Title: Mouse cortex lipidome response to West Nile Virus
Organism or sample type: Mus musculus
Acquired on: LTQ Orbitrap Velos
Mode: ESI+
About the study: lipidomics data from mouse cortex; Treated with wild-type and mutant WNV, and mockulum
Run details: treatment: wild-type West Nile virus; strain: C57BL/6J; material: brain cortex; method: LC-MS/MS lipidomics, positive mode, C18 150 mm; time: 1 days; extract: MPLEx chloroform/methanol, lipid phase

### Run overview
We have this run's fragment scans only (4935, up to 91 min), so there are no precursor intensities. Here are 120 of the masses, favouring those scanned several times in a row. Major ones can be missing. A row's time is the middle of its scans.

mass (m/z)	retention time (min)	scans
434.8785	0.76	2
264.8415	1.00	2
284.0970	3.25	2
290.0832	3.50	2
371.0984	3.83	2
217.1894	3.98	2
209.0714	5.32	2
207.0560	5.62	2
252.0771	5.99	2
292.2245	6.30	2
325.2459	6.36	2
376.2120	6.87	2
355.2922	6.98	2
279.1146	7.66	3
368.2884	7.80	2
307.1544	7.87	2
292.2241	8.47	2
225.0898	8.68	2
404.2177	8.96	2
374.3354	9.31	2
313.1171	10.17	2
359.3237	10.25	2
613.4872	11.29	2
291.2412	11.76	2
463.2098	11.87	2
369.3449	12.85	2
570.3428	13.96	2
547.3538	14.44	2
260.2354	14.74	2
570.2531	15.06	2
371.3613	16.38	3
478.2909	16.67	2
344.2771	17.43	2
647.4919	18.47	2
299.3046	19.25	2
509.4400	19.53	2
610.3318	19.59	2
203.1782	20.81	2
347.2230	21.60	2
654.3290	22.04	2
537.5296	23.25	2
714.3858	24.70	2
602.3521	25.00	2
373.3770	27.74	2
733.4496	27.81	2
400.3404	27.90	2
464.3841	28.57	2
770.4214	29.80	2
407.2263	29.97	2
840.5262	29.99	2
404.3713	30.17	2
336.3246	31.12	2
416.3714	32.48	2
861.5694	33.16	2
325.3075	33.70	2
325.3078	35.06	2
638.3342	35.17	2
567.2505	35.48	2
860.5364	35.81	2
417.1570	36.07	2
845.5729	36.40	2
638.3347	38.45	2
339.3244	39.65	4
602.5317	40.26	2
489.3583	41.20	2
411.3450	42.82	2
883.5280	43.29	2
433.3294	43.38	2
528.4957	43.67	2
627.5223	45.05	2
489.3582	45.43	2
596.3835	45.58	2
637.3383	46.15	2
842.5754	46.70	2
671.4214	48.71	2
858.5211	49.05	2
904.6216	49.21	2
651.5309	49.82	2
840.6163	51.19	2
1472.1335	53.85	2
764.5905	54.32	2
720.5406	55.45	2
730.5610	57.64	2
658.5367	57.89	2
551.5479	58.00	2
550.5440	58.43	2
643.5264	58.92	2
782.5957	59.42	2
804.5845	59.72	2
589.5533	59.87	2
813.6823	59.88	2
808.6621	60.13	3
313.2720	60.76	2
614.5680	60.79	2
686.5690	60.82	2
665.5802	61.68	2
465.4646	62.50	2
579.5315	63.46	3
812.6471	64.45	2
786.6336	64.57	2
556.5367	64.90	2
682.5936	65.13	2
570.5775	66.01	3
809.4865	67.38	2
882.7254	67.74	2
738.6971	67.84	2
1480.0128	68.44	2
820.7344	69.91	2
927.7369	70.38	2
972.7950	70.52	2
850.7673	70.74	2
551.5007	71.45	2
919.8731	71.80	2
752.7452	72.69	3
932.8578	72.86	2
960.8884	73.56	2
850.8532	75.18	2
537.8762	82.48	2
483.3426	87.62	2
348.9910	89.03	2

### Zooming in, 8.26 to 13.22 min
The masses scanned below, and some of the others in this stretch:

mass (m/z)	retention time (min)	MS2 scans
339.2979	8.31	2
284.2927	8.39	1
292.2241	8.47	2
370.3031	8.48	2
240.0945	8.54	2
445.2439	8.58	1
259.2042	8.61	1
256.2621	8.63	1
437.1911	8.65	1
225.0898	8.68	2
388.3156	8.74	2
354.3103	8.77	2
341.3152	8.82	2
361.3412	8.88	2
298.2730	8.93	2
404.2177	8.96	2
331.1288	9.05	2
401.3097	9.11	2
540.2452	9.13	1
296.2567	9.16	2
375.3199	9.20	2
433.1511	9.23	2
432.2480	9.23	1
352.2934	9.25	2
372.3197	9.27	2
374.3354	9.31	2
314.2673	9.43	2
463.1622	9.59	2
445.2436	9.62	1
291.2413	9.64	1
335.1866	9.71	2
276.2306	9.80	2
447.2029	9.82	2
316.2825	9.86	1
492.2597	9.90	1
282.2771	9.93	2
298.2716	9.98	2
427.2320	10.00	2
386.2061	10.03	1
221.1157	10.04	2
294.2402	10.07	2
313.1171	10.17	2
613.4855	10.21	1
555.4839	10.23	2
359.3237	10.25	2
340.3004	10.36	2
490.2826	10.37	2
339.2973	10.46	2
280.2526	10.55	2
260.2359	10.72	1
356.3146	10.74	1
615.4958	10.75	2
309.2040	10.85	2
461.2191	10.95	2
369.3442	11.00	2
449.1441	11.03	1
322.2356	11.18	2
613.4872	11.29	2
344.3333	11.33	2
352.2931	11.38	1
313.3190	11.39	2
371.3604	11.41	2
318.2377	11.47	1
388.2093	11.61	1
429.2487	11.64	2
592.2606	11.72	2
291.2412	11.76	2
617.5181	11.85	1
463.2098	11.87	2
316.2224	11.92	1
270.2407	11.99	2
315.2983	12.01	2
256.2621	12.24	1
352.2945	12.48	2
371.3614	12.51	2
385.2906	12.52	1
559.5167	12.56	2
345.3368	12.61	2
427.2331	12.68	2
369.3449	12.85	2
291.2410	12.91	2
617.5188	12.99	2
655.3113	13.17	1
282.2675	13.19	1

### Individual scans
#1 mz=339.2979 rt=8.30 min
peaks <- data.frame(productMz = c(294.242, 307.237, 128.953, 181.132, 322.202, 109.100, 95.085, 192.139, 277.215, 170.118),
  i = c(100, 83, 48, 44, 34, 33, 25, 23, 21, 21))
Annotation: Ion formula probably C20H39N2O2+. This scan alone may not settle the call.

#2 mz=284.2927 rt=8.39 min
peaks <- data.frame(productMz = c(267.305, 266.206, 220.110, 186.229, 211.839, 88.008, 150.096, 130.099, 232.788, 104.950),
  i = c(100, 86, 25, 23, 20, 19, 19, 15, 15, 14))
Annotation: Ion formula probably C18H38NO+.

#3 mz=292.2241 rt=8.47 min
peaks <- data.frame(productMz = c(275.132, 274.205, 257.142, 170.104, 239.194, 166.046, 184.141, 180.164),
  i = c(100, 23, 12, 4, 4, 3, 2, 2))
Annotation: Ion formula probably C18H30NO2+. This scan alone may not settle the call. Much of the strong signal is not assigned to this ion.

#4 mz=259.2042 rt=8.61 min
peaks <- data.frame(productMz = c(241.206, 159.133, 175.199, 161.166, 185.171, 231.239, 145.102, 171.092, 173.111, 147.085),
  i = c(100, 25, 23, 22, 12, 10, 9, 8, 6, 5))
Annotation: The ion is C18H27O+. This scan alone may not settle the call. Much of the strong signal is not assigned to this ion.

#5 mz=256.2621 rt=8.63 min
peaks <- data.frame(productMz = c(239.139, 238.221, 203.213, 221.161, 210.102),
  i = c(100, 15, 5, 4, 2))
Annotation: Ion formula probably C16H34NO+. Much of the strong signal is not assigned to this ion.

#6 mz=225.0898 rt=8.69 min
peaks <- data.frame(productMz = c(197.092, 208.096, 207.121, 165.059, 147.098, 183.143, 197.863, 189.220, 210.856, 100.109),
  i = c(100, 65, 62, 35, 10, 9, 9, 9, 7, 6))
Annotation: The ion is C15H13O2+. This scan alone may not settle the call. Much of the strong signal is not assigned to this ion.

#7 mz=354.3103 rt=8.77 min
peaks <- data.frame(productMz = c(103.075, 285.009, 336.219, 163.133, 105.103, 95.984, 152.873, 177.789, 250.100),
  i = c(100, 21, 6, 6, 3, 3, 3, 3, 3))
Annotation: Reads as siloxane background ion. This scan alone may not settle the call.

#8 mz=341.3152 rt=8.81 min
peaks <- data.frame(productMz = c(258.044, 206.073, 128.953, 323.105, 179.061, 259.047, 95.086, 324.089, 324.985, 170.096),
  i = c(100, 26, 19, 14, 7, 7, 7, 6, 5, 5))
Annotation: Low-mass fragments fit 95.086 C7H11+. Formula: undetermined. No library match.

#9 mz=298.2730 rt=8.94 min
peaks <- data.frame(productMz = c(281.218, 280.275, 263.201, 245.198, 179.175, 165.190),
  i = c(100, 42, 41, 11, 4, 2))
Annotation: The ion is C18H36NO2+. This scan alone may not settle the call. Much of the strong signal is not assigned to this ion.

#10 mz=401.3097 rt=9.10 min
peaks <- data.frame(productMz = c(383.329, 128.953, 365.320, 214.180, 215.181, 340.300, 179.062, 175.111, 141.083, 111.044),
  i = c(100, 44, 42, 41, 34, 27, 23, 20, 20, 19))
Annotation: Low-mass fragments fit 111.044 C6H7O2+. Formula: undetermined. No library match.

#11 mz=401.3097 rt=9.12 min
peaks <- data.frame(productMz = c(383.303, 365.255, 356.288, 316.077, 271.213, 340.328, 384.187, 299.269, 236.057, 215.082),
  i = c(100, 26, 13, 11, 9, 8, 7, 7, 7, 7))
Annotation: Ranked ion formulas (unconfirmed): C20H41N4O4+, score 0.54. If right, neutral C20H40N4O4, [M+H]+. Assuming C20H41N4O4+: fragments: 383.303 C20H39N4O3+, 299.269 C17H35N2O2+, 271.213 C13H27N4O2+. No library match.

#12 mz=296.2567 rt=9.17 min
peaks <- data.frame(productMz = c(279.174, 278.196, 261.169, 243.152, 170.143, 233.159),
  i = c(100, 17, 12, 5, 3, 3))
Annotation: The ion is C18H34NO2+. This scan alone may not settle the call. Much of the strong signal is not assigned to this ion.

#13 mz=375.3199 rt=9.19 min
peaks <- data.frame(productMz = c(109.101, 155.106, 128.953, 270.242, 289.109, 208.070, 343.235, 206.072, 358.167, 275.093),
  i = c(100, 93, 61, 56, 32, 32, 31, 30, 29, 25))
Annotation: Low-mass fragments fit 109.101 C8H13+. Formula: undetermined. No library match.

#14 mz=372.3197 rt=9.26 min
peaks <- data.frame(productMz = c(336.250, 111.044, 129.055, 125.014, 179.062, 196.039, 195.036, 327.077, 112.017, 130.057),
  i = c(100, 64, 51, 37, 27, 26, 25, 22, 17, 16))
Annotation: Low-mass fragments fit 129.055 C6H9O3+. Formula: undetermined. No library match.

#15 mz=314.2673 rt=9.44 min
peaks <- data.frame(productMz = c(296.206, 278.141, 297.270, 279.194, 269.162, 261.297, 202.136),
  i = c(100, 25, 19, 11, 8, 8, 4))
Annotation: Ion formula probably C18H36NO3+. Much of the strong signal is not assigned to this ion.

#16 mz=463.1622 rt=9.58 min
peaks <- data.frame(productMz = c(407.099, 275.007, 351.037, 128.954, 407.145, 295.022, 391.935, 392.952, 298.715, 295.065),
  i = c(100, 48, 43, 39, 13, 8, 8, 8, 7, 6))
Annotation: Ranked ion formulas (unconfirmed): C17H33N2NaO7PS+, score 0.14. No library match.

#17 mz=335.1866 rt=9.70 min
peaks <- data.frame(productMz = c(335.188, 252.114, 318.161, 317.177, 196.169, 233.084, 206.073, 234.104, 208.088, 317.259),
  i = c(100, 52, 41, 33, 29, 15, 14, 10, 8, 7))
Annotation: Likely formula C19H27ClN2O ([M+H]+, ion C19H28ClN2O+).
Fragment ions:
- 196.169: C12H22NO+
- 206.073: C12H13ClN+
- 208.088: C12H15ClN+
- 233.084: C13H14ClN2+
- 234.104: C14H17ClN+
- 252.114: C14H19ClNO+
- 317.177: C19H26ClN2+
- 318.161: C19H25ClNO+
- 335.188: precursor

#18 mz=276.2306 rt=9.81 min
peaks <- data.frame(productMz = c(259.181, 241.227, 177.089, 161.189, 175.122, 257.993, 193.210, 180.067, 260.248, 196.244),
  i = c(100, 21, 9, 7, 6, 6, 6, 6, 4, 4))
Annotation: The ion is C18H30NO+. This scan alone may not settle the call. Much of the strong signal is not assigned to this ion.

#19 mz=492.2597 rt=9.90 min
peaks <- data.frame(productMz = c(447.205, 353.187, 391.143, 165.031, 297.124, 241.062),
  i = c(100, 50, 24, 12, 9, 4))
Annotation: Neutral losses: C2H7N to 447.205. Ranked ion formulas (unconfirmed): C23H44NO6P2+, score 0.16. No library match.

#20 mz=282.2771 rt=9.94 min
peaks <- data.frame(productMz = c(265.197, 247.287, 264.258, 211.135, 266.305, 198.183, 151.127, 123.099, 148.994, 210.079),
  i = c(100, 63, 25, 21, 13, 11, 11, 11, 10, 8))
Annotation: Ion formula probably C18H36NO+. Much of the strong signal is not assigned to this ion.

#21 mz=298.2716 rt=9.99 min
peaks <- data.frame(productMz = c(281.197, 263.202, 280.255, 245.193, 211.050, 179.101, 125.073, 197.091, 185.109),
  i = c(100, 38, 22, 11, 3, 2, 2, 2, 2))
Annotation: Ion formula probably C18H36NO2+. This scan alone may not settle the call. Much of the strong signal is not assigned to this ion.

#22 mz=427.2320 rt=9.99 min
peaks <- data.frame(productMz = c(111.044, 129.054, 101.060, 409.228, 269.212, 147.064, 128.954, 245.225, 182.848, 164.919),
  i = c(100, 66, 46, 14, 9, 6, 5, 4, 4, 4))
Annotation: Low-mass fragments fit 111.044 C6H7O2+, 101.060 C5H9O2+. Ranked ion formulas (unconfirmed): C23H31N4O4+, score 0.45; C22H35O8+, score 0.18. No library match.

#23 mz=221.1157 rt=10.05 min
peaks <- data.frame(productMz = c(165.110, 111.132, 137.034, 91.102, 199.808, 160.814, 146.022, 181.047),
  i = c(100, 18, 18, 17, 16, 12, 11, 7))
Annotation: The ion is C13H17O3+. This scan alone may not settle the call. Much of the strong signal is not assigned to this ion.

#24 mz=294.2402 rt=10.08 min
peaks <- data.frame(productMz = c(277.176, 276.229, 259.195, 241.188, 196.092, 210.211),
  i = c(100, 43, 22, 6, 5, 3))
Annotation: The ion is C18H32NO2+. This scan alone may not settle the call. Much of the strong signal is not assigned to this ion.

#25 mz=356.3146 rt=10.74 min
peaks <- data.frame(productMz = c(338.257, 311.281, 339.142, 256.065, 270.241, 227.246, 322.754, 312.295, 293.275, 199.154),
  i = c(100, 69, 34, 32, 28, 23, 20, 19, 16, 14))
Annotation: Ion formula probably C21H42NO3+. Much of the strong signal is not assigned to this ion.

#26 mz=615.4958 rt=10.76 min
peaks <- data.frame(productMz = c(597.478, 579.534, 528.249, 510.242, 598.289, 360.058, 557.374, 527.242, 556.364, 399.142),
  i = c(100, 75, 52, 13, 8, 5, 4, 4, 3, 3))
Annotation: Ion formula probably C39H67O5+. Much of the strong signal is not assigned to this ion.

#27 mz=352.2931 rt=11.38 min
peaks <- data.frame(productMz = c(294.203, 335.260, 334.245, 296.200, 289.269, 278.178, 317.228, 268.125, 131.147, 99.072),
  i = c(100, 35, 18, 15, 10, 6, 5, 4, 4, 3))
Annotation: Ion formula probably C20H38N3O2+. This scan alone may not settle the call. Much of the strong signal is not assigned to this ion.

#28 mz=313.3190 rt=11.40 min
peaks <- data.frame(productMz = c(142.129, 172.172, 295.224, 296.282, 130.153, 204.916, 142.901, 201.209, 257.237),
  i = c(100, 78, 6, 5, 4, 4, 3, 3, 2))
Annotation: The ion is C19H41N2O+. This scan alone may not settle the call. Much of the strong signal is not assigned to this ion.

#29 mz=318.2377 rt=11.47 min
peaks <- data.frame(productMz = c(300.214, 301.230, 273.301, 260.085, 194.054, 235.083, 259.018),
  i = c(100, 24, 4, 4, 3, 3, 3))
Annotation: Ion formula probably C18H33NNaO2+. This ion alone may not settle the call.

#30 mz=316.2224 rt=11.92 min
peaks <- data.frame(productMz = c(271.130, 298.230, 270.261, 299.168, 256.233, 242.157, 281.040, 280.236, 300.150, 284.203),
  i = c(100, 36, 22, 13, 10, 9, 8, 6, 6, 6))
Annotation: The ion is C18H31NNaO2+. This ion alone may not settle the call.

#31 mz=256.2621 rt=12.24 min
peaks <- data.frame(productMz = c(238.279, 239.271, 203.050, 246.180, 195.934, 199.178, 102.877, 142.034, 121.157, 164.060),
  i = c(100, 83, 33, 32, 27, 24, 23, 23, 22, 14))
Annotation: Ion formula probably C16H34NO+. Much of the strong signal is not assigned to this ion.

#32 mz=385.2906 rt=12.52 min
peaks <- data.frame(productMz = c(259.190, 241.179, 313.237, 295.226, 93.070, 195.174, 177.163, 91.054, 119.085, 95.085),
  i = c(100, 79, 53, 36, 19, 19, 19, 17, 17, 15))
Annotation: Low-mass fragments fit 119.085 C9H11+, 95.085 C7H11+, 93.070 C7H9+, 91.054 C7H7+. Formula: undetermined. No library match.

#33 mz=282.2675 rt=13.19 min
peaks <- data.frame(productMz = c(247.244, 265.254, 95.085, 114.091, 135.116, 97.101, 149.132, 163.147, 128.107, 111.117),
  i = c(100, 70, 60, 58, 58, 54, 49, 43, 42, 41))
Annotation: Formula: undetermined. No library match.

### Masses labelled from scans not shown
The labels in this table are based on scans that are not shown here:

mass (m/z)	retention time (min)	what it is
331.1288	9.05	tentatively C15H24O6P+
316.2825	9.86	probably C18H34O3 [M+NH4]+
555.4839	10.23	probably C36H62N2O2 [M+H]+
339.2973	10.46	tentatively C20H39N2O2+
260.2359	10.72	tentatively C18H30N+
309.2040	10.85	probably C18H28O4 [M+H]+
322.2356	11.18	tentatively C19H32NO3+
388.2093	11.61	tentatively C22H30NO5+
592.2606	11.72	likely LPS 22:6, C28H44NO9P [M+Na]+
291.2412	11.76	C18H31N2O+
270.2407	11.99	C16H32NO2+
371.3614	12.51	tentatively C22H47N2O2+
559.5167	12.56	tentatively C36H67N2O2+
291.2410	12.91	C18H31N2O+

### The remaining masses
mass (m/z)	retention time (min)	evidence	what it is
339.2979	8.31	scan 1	tentatively C20H39N2O2+
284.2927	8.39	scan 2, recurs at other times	tentatively C18H38NO+ (perhaps background, or a peak's tail)
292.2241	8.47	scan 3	tentatively C18H30NO2+ (the spectrum may be mixed)
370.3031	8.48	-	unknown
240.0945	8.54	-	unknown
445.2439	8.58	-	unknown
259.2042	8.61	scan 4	probably C18H27O+ (the spectrum may be mixed)
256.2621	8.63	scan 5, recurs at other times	tentatively C16H34NO+ (the spectrum may be mixed) (perhaps background, or a peak's tail)
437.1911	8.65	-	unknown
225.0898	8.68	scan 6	probably C15H13O2+ (the spectrum may be mixed)
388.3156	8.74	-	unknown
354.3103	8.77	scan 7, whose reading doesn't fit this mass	unknown
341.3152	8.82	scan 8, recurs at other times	unknown (perhaps background, or a peak's tail)
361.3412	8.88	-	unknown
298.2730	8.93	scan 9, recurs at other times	probably C18H36NO2+ (the spectrum may be mixed) (perhaps background, or a peak's tail)
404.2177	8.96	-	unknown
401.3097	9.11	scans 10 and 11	unknown
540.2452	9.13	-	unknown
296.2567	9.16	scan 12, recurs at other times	probably C18H34NO2+ (the spectrum may be mixed) (perhaps background, or a peak's tail)
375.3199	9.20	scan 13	unknown
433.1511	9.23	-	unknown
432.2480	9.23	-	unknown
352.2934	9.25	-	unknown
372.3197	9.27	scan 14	unknown
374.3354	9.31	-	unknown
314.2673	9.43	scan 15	tentatively C18H36NO3+ (the spectrum may be mixed)
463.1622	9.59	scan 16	unknown
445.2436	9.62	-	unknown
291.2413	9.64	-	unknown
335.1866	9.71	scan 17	probably C19H27ClN2O [M+H]+
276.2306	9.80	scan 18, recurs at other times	probably C18H30NO+ (the spectrum may be mixed) (perhaps background, or a peak's tail)
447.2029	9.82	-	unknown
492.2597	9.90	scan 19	unknown
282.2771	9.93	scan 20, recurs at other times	tentatively C18H36NO+ (the spectrum may be mixed) (perhaps background, or a peak's tail)
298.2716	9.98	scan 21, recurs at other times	tentatively C18H36NO2+ (the spectrum may be mixed) (perhaps background, or a peak's tail)
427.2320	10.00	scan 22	unknown
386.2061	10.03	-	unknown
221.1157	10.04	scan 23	probably C13H17O3+ (the spectrum may be mixed)
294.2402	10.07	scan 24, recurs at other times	probably C18H32NO2+ (the spectrum may be mixed) (perhaps background, or a peak's tail)
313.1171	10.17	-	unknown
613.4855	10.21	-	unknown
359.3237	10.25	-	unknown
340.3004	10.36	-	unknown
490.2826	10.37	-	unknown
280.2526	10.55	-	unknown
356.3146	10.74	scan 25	tentatively C21H42NO3+ (the spectrum may be mixed)
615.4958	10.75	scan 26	tentatively C39H67O5+ (the spectrum may be mixed)
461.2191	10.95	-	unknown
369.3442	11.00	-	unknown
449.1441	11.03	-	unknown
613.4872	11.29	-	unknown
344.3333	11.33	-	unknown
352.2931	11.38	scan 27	tentatively C20H38N3O2+ (the spectrum may be mixed)
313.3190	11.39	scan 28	probably C19H41N2O+ (the spectrum may be mixed)
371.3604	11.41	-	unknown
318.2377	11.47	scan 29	tentatively C18H33NNaO2+
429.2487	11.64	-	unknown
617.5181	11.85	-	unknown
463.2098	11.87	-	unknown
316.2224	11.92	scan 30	probably C18H31NNaO2+
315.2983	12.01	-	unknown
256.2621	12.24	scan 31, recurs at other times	tentatively C16H34NO+ (the spectrum may be mixed) (perhaps background, or a peak's tail)
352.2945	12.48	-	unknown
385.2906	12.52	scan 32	unknown
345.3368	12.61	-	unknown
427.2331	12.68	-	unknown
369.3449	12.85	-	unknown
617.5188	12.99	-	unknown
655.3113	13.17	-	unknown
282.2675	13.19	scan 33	unknown